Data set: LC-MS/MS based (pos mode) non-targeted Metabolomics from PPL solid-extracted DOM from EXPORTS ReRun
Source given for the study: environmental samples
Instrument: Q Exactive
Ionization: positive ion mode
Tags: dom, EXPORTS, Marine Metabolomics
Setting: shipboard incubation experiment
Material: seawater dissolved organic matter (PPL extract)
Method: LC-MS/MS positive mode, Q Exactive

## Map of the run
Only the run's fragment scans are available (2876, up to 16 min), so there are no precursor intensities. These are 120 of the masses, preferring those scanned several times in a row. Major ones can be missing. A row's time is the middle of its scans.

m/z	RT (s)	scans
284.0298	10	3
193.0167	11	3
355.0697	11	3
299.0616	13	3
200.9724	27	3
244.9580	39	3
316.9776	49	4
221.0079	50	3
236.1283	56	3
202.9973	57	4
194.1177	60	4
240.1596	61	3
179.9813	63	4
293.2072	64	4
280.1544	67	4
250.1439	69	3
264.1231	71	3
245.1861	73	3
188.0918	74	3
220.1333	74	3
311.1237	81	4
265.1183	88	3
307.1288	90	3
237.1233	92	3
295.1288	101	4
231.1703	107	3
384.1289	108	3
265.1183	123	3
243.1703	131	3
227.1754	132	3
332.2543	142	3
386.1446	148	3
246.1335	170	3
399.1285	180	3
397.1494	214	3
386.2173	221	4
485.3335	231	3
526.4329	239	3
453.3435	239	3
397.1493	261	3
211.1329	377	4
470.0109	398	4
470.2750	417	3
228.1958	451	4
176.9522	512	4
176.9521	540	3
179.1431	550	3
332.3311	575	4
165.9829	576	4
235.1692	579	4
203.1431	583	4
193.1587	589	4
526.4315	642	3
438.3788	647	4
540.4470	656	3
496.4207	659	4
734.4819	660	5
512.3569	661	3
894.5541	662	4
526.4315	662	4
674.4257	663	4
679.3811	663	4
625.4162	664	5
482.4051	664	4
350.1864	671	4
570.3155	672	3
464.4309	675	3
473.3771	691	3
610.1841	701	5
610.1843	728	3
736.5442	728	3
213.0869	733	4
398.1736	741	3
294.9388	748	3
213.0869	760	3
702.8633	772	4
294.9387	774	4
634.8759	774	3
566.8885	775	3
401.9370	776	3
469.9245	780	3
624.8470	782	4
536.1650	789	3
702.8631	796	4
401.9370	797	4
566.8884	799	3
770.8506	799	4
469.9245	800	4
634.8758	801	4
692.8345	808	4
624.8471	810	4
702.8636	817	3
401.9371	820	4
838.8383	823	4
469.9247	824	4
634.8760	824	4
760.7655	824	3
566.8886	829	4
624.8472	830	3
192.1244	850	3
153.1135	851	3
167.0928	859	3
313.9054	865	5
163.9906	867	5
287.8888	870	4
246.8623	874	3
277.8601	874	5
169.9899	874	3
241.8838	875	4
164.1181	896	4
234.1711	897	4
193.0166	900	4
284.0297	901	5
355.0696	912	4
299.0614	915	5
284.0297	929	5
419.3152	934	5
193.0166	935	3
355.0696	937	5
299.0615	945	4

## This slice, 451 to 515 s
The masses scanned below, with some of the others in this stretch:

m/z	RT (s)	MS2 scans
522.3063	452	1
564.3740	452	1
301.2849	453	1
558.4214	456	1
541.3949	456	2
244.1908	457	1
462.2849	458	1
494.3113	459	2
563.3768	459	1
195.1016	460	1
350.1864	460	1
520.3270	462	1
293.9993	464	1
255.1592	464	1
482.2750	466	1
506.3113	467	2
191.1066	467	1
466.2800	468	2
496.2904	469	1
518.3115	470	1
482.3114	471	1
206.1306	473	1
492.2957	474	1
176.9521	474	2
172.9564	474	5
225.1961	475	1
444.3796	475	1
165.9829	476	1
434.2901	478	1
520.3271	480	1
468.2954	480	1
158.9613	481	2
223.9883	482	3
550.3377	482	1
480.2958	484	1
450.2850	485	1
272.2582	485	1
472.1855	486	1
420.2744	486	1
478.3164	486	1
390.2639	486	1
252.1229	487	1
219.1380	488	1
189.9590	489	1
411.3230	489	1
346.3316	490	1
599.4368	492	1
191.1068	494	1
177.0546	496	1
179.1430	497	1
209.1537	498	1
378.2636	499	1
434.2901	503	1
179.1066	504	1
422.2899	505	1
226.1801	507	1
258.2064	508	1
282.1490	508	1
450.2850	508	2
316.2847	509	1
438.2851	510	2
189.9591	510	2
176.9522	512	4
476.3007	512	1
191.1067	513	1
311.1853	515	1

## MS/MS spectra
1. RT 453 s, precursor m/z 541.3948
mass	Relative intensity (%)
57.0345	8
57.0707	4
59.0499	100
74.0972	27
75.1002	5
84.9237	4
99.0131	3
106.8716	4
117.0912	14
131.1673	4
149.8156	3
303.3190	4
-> [M+H]+ of C27H56O10, probably PPG (9), CC(O)COC(C)COC(C)COC(C)COC(C)COC(C)COC(C)COC(C)COC(C)CO. A better scan would help confirm this. Estimated probability 0.87.
Structure candidates for C27H56O10 [M+H]+, most likely first:
  PPG (9), CC(O)COC(C)COC(C)COC(C)COC(C)COC(C)COC(C)COC(C)COC(C)CO: 0.87
  not listed: 0.13
Annotated peaks:
  57.0345: C3H5O+
  59.0499: C3H7O+
  117.0912: C6H13O2+

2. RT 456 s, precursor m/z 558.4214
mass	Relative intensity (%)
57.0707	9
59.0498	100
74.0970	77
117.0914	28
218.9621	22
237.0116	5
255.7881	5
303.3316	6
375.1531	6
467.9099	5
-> Appears at about the same time as scan 1, and together they fit one molecule, C27H56O10, as [M+H]+ there and [M+NH4]+ here. That would make the ion C27H60NO10+.
Annotated peaks:
  57.0707: C4H9+
  59.0498: C3H7O+
  117.0914: C6H13O2+

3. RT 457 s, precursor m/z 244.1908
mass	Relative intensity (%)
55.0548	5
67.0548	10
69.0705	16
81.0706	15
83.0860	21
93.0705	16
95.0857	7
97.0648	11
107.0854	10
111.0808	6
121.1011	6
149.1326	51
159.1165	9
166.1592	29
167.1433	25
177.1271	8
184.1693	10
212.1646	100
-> Ion C13H26NO3+, likely [M+H]+ of C13H25NO3; structure open. Estimated probability 0.97.
Annotated peaks:
  55.0548: C4H7+ (C9H19NO3 lost)
  67.0548: C5H7+ (C8H19NO3 lost)
  69.0705: C5H9+ (C8H17NO3 lost)
  81.0706: C6H9+ (C7H17NO3 lost)
  83.0860: C6H11+ (C7H15NO3 lost)
  93.0705: C7H9+
  95.0857: C7H11+ (C6H15NO3 lost)
  97.0648: C6H9O+ (C7H17NO2 lost)
  107.0854: C8H11+
  111.0808: C7H11O+ (C6H15NO2 lost)
  121.1011: C9H13+
  149.1326: C11H17+
  159.1165: C12H15+
  166.1592: C11H20N+ (C2H6O3 lost)
  167.1433: C11H19O+ (C2H7NO2 lost)
  177.1271: C12H17O+
  184.1693: C11H22NO+ (C2H4O2 lost)
  212.1646: C12H22NO2+ (CH4O lost)

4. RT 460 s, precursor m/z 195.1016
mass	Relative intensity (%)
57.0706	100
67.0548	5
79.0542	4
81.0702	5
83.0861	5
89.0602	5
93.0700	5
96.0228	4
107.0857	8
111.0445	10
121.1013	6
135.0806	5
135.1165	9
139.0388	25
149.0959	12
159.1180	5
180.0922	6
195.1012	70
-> Ion C11H15O3+, likely [M+H]+ of C11H14O3; structure open. Estimated probability 0.93.
Annotated peaks:
  57.0706: C4H9+ (C7H6O3 lost)
  67.0548: C5H7+ (C6H8O3 lost)
  81.0702: C6H9+ (C5H6O3 lost)
  83.0861: C6H11+ (C5H4O3 lost)
  93.0700: C7H9+ (C4H6O3 lost)
  107.0857: C8H11+ (C3H4O3 lost)
  111.0445: C6H7O2+ (C5H8O lost)
  121.1013: C9H13+ (C2H2O3 lost)
  135.0806: C9H11O+ (C2H4O2 lost)
  139.0388: C7H7O3+ (C4H8 lost)
  149.0959: C10H13O+ (CH2O2 lost)
  195.1012: C11H15O3+ (precursor)

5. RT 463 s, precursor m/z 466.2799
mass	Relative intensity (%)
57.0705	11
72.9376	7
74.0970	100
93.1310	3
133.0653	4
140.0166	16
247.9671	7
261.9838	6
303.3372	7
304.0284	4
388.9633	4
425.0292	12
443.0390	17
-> Tentative composition C25H40NO7+. This ion alone may not settle the call. Estimated probability 0.66.
Annotated peaks:
  57.0705: C4H9+
  74.0970: C4H12N+

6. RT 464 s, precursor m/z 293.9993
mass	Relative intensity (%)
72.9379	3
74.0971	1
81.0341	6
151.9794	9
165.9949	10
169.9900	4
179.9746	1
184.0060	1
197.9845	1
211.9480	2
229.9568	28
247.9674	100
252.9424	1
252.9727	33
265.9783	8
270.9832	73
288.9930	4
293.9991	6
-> Likely inorganic or metal-containing ion. Estimated probability 0.80.

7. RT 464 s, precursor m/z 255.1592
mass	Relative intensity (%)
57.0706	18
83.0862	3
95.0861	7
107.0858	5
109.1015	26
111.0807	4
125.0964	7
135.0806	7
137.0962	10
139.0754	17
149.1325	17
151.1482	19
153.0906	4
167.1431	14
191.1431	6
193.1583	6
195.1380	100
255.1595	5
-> Ion C14H23O4+, likely [M+H]+ of C14H22O4; structure open. Estimated probability 0.91.
Annotated peaks:
  57.0706: C4H9+ (C10H14O4 lost)
  95.0861: C7H11+ (C7H12O4 lost)
  107.0858: C8H11+ (C6H12O4 lost)
  109.1015: C8H13+ (C6H10O4 lost)
  111.0807: C7H11O+ (C7H12O3 lost)
  125.0964: C8H13O+ (C6H10O3 lost)
  135.0806: C9H11O+ (C5H12O3 lost)
  137.0962: C9H13O+ (C5H10O3 lost)
  139.0754: C8H11O2+ (C6H12O2 lost)
  149.1325: C11H17+ (C3H6O4 lost)
  151.1482: C11H19+ (C3H4O4 lost)
  167.1431: C11H19O+ (C3H4O3 lost)
  191.1431: C13H19O+ (CH2O2 + H2O lost)
  193.1583: C13H21O+ (CH2O3 lost)
  195.1380: C12H19O2+ (C2H4O2 lost)
  255.1595: C14H23O4+ (precursor)

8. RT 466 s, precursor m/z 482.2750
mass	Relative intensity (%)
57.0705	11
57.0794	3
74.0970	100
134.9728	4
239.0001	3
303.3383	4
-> By mass alone: 74.0970 C4H12N+, 57.0705 C4H9+. No formula scored well. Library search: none.

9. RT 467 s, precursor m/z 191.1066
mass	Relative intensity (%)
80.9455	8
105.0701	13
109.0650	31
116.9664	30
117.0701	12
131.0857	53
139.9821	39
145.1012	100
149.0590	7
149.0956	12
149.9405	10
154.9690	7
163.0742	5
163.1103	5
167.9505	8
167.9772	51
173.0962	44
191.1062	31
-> Composition C12H15O2+; not identified further. Estimated probability 1.00.
Structure candidates for C12H14O2 [M+H]+, most likely first:
  Ligustilide, CCCC=C1OC(=O)C2=C1CCC=C2: 0.14
  not listed: 0.86
Annotated peaks:
  105.0701: C8H9+ (C4H6O2 lost)
  109.0650: C7H9O+ (C5H6O lost)
  117.0701: C9H9+ (C3H6O2 lost)
  131.0857: C10H11+ (C2H4O2 lost)
  145.1012: C11H13+ (CH2O2 lost)
  149.0956: C10H13O+ (C2H2O lost)
  173.0962: C12H13O+ (H2O lost)
  191.1062: C12H15O2+ (precursor)

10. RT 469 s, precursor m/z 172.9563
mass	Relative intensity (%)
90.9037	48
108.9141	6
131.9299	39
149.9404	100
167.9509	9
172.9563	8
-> Likely inorganic or metal-containing ion. Estimated probability 0.80.

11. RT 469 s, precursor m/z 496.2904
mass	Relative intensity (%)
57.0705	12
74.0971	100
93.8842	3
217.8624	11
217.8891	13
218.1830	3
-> By mass alone: 74.0971 C4H12N+, 57.0705 C4H9+. Ranked ion formulas (unconfirmed): C26H42NO8+ 0.47. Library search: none.

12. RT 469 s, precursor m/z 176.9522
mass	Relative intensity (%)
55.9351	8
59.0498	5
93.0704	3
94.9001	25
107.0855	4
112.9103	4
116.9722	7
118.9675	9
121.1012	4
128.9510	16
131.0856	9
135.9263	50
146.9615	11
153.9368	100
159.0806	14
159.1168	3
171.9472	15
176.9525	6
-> Likely inorganic or metal-containing ion. Estimated probability 0.80.

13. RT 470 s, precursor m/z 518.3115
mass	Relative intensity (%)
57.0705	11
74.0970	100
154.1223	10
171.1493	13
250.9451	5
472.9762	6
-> By mass alone: 171.1493 C9H19N2O+, 74.0970 C4H12N+, 57.0705 C4H9+. No formula scored well. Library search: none.

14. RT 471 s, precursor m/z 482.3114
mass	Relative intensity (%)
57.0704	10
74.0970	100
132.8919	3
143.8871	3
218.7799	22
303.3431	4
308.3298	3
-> By mass alone: 74.0970 C4H12N+, 57.0704 C4H9+. Ranked ion formulas (unconfirmed): C26H44NO7+ 0.48. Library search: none.

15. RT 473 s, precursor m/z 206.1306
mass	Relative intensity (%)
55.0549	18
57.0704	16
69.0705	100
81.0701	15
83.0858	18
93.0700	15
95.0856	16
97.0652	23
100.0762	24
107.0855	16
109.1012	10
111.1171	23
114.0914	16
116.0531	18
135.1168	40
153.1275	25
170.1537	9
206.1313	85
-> By mass alone: 153.1275 C10H17O+, 135.1168 C10H15+, 114.0914 C6H12NO+, 111.1171 C8H15+, 109.1012 C8H13+, 107.0855 C8H11+, 100.0762 C5H10NO+, 97.0652 C6H9O+, 95.0856 C7H11+, 93.0700 C7H9+, 83.0858 C6H11+, 81.0701 C6H9+, 57.0704 C4H9+. No formula scored well. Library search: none.

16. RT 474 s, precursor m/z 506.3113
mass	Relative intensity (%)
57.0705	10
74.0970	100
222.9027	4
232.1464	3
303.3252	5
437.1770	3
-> Tentative composition C28H44NO7+. A better scan would help confirm this. Estimated probability 0.77.
Annotated peaks:
  57.0705: C4H9+
  74.0970: C4H12N+

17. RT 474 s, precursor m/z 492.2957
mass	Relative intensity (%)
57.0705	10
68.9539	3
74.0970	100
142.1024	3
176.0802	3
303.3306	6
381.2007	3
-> Ranked ion formulas (unconfirmed): C27H42NO7+ 0.56. Under C27H42NO7+: peaks explained: 74.0970 C4H12N+, 57.0705 C4H9+. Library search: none.

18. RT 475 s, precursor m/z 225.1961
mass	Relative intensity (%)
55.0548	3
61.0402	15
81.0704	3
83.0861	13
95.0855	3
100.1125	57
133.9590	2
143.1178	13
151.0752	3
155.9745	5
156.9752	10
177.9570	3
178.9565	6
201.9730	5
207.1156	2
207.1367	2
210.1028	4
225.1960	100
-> Best structure, with high confidence: Dicyclohexylurea, O=C(NC1CCCCC1)NC1CCCCC1 (C13H24N2O, [M+H]+). Estimated probability 0.95.
Structure candidates for C13H24N2O [M+H]+, most likely first:
  Dicyclohexylurea, O=C(NC1CCCCC1)NC1CCCCC1: 0.95
  not listed: 0.05
Annotated peaks:
  55.0548: C4H7+ (C9H18N2O lost)
  81.0704: C6H9+ (C7H16N2O lost)
  83.0861: C6H11+ from *C1CCCCC1
  95.0855: C7H11+ (C6H14N2O lost)
  100.1125: C6H14N+ from *NC1CCCCC1
  143.1178: C7H15N2O+ from *NC(=O)NC1CCCCC1
  225.1960: C13H25N2O+ (precursor)

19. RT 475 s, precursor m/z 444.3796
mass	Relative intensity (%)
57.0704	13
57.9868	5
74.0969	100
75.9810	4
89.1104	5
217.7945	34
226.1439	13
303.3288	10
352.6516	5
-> By mass alone: 74.0969 C4H12N+, 57.0704 C4H9+. No formula scored well. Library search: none.

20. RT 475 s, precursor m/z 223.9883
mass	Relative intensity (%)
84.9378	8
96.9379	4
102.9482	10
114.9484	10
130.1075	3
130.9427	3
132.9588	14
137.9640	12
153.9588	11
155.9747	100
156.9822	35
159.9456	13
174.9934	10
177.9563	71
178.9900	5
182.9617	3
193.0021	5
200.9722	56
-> Likely inorganic or metal-containing ion. Estimated probability 0.80.

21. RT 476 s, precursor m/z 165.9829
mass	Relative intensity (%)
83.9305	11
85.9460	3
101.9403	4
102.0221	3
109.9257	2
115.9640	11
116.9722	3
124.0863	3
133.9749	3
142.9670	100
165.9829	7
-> Likely inorganic or metal-containing ion. Estimated probability 0.80.

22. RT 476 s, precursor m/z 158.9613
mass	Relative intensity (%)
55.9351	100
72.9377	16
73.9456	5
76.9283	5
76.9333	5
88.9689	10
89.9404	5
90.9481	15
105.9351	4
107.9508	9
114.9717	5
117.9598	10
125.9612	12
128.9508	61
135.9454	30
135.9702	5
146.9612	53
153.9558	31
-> Likely salt cluster ion. Estimated probability 0.80.

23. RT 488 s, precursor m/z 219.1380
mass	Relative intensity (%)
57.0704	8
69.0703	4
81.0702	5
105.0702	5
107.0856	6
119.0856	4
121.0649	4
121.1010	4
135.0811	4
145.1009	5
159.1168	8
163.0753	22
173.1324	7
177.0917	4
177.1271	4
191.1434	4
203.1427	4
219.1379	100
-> Composition C14H19O2+; not identified further. Estimated probability 1.00.
Annotated peaks:
  57.0704: C4H9+ (C10H10O2 lost)
  69.0703: C5H9+ (C9H10O2 lost)
  81.0702: C6H9+ (C8H10O2 lost)
  105.0702: C8H9+ (C6H10O2 lost)
  107.0856: C8H11+ (C6H8O2 lost)
  119.0856: C9H11+ (C5H8O2 lost)
  121.0649: C8H9O+ (C6H10O lost)
  121.1010: C9H13+ (C5H6O2 lost)
  135.0811: C9H11O+ (C5H8O lost)
  145.1009: C11H13+ (C3H6O2 lost)
  159.1168: C12H15+ (C2H4O2 lost)
  163.0753: C10H11O2+ (C4H8 lost)
  173.1324: C13H17+ (CH2O2 lost)
  177.0917: C11H13O2+ (C3H6 lost)
  177.1271: C12H17O+ (C2H2O lost)
  191.1434: C13H19O+ (CO lost)
  219.1379: C14H19O2+ (precursor)

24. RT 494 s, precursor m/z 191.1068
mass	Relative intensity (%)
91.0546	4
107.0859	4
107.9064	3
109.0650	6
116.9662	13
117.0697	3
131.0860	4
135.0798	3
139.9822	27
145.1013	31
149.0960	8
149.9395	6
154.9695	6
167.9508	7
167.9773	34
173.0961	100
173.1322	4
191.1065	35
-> Composition C12H15O2+; not identified further. Estimated probability 1.00.
Structure candidates for C12H14O2 [M+H]+, most likely first:
  Ligustilide, CCCC=C1OC(=O)C2=C1CCC=C2: 0.14
  not listed: 0.86
Annotated peaks:
  109.0650: C7H9O+ (C5H6O lost)
  131.0860: C10H11+ (C2H4O2 lost)
  145.1013: C11H13+ (CH2O2 lost)
  149.0960: C10H13O+ (C2H2O lost)
  173.0961: C12H13O+ (H2O lost)
  191.1065: C12H15O2+ (precursor)

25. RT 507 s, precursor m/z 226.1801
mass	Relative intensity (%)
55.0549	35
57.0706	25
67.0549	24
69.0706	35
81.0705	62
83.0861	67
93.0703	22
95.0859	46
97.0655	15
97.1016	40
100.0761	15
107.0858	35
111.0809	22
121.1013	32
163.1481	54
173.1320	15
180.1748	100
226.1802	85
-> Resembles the [M+H-H2O]+ spectrum of FA 13:1;O2 (m/z 227.1642); the precursor differs by +HN -O. (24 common, 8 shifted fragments) That gives C13H24NO2+. Likely change: O replaced by NH (such as acid to amide). The link is tentative.
Annotated peaks:
  55.0549: C4H7+ (C9H17NO2 lost)
  57.0706: C4H9+ (C9H15NO2 lost)
  67.0549: C5H7+ (C8H17NO2 lost)
  69.0706: C5H9+ (C8H15NO2 lost)
  81.0705: C6H9+ (C7H15NO2 lost)
  83.0861: C6H11+ (C7H13NO2 lost)
  93.0703: C7H9+ (C6H15NO2 lost)
  95.0859: C7H11+ (C6H13NO2 lost)
  97.0655: C6H9O+ (C7H15NO lost)
  97.1016: C7H13+ (C6H11NO2 lost)
  100.0761: C5H10NO+ (C8H14O lost)
  107.0858: C8H11+ (C5H13NO2 lost)
  111.0809: C7H11O+ (C6H13NO lost)
  121.1013: C9H13+ (C4H11NO2 lost)
  163.1481: C12H19+ (CH5NO2 lost)
  180.1748: C12H22N+ (CH2O2 lost)
  226.1802: C13H24NO2+ (precursor)

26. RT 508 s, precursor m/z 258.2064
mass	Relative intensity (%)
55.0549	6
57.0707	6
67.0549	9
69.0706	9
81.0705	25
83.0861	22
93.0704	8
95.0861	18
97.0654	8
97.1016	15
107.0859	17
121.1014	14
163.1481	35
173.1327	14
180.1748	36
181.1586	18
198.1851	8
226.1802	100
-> Ion C14H28NO3+, likely [M+H]+ of C14H27NO3; structure open. Estimated probability 0.98.
Structure candidates for C14H27NO3 [M+H]+, most likely first:
  COC(=O)CCCCCCCCCCCC(N)=O (in silico): 0.09
  14-amino-14-oxotetradecanoic acid, NC(=O)CCCCCCCCCCCCC(=O)O (in silico): 0.03
  not listed: 0.88
Annotated peaks:
  55.0549: C4H7+
  57.0707: C4H9+
  67.0549: C5H7+ (C9H21NO3 lost)
  69.0706: C5H9+ (C9H19NO3 lost)
  81.0705: C6H9+ (C8H19NO3 lost)
  83.0861: C6H11+ (C8H17NO3 lost)
  93.0704: C7H9+
  95.0861: C7H11+ (C7H17NO3 lost)
  97.0654: C6H9O+ (C8H19NO2 lost)
  97.1016: C7H13+ (C7H15NO3 lost)
  107.0859: C8H11+
  121.1014: C9H13+
  163.1481: C12H19+
  173.1327: C13H17+
  180.1748: C12H22N+ (C2H6O3 lost)
  181.1586: C12H21O+ (C2H7NO2 lost)
  198.1851: C12H24NO+ (C2H4O2 lost)
  226.1802: C13H24NO2+ (CH4O lost)

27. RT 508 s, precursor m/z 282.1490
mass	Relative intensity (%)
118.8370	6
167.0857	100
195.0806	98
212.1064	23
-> Composition C18H20NO2+; not identified further. Estimated probability 1.00.
Annotated peaks:
  167.0857: C13H11+ (C5H9NO2 lost)
  195.0806: C14H11O+ (C4H9NO lost)

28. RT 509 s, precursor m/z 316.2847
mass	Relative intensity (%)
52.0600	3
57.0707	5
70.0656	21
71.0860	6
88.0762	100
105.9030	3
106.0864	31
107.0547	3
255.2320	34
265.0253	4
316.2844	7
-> Ion C18H38NO3+, likely [M+H]+ of C18H37NO3; structure open. Estimated probability 0.96.
Structure candidates for C18H37NO3 [M+H]+, most likely first:
  N,N-bis(2-hydroxyethyl)tetradecanamide, CCCCCCCCCCCCCC(=O)N(CCO)CCO: 0.57
  not listed: 0.43
Annotated peaks:
  57.0707: C4H9+
  70.0656: C4H8N+
  71.0860: C5H11+
  88.0762: C4H10NO+
  106.0864: C4H12NO2+
  255.2320: C16H31O2+ (C2H7NO lost)
  316.2844: C18H38NO3+ (precursor)

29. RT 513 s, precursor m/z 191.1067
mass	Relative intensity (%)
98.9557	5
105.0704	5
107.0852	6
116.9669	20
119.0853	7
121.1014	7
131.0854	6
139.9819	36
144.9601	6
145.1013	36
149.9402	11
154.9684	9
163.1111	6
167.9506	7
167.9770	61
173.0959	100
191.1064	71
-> Composition C12H15O2+; not identified further. Estimated probability 1.00.
Structure candidates for C12H14O2 [M+H]+, most likely first:
  Ligustilide, CCCC=C1OC(=O)C2=C1CCC=C2: 0.14
  not listed: 0.86
Annotated peaks:
  105.0704: C8H9+ (C4H6O2 lost)
  107.0852: C8H11+ (C4H4O2 lost)
  119.0853: C9H11+ (C3H4O2 lost)
  121.1014: C9H13+ (C3H2O2 lost)
  131.0854: C10H11+ (C2H4O2 lost)
  145.1013: C11H13+ (CH2O2 lost)
  173.0959: C12H13O+ (H2O lost)
  191.1064: C12H15O2+ (precursor)

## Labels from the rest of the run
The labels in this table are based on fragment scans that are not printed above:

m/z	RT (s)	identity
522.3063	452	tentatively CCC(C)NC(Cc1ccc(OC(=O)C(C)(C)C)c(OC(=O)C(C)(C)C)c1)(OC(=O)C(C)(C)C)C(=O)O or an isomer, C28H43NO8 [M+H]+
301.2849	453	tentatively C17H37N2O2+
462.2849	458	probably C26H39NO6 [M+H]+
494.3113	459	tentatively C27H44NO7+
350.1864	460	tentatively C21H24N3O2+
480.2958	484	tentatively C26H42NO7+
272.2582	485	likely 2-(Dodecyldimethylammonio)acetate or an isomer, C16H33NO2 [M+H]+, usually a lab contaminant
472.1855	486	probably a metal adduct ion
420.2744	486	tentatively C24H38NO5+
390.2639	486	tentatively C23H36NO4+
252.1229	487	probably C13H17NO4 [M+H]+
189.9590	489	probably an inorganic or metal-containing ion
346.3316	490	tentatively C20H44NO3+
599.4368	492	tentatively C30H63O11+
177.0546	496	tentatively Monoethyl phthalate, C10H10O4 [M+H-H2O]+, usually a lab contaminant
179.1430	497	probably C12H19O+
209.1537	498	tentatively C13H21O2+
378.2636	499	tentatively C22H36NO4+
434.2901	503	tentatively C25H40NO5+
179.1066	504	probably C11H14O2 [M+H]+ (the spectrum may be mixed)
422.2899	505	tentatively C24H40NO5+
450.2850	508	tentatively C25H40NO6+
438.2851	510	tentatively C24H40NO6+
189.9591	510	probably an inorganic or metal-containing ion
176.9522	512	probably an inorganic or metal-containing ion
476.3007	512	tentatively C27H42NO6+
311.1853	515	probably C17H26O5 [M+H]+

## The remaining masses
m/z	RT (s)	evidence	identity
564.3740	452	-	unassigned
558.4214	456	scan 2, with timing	probably [M+NH4]+ of the molecule that gives 541.3949 (likely PPG (9)), usually a lab contaminant
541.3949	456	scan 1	likely PPG (9), C27H56O10 [M+H]+, usually a lab contaminant
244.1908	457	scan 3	probably C13H25NO3 [M+H]+
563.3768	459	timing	probably [M+Na]+ of the molecule that gives 541.3949 (likely PPG (9)), usually a lab contaminant
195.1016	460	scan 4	probably C11H14O3 [M+H]+
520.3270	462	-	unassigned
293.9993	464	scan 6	probably an inorganic or metal-containing ion
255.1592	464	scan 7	probably C14H22O4 [M+H]+
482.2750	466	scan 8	unassigned
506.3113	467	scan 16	tentatively C28H44NO7+
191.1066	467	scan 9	C12H15O2+
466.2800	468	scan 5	tentatively C25H40NO7+
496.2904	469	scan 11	unassigned
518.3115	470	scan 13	unassigned
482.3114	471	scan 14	unassigned
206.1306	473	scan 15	unassigned
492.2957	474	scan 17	unassigned
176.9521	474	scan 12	probably an inorganic or metal-containing ion
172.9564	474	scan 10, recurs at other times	probably an inorganic or metal-containing ion (perhaps background, or a peak's tail)
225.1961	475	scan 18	Dicyclohexylurea, C13H24N2O [M+H]+, usually a lab contaminant
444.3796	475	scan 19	unassigned
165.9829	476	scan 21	probably an inorganic or metal-containing ion
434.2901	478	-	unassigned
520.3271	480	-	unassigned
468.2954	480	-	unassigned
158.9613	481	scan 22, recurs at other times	probably a salt cluster ion (perhaps background, or a peak's tail)
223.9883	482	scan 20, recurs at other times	probably an inorganic or metal-containing ion (perhaps background, or a peak's tail)
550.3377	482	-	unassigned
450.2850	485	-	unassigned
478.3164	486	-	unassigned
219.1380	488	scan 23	C14H19O2+
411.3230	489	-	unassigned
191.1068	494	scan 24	C12H15O2+
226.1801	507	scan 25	C13H24NO2+
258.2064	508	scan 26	probably C14H27NO3 [M+H]+
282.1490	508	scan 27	C18H20NO2+
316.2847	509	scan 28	probably C18H37NO3 [M+H]+
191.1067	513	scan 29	C12H15O2+

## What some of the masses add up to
- At 456 s, 3 masses probably come from one molecule, likely PPG (9) (C27H56O10), usually a lab contaminant: 541.3949 [M+H]+, 563.3768 [M+Na]+ and 558.4214 [M+NH4]+.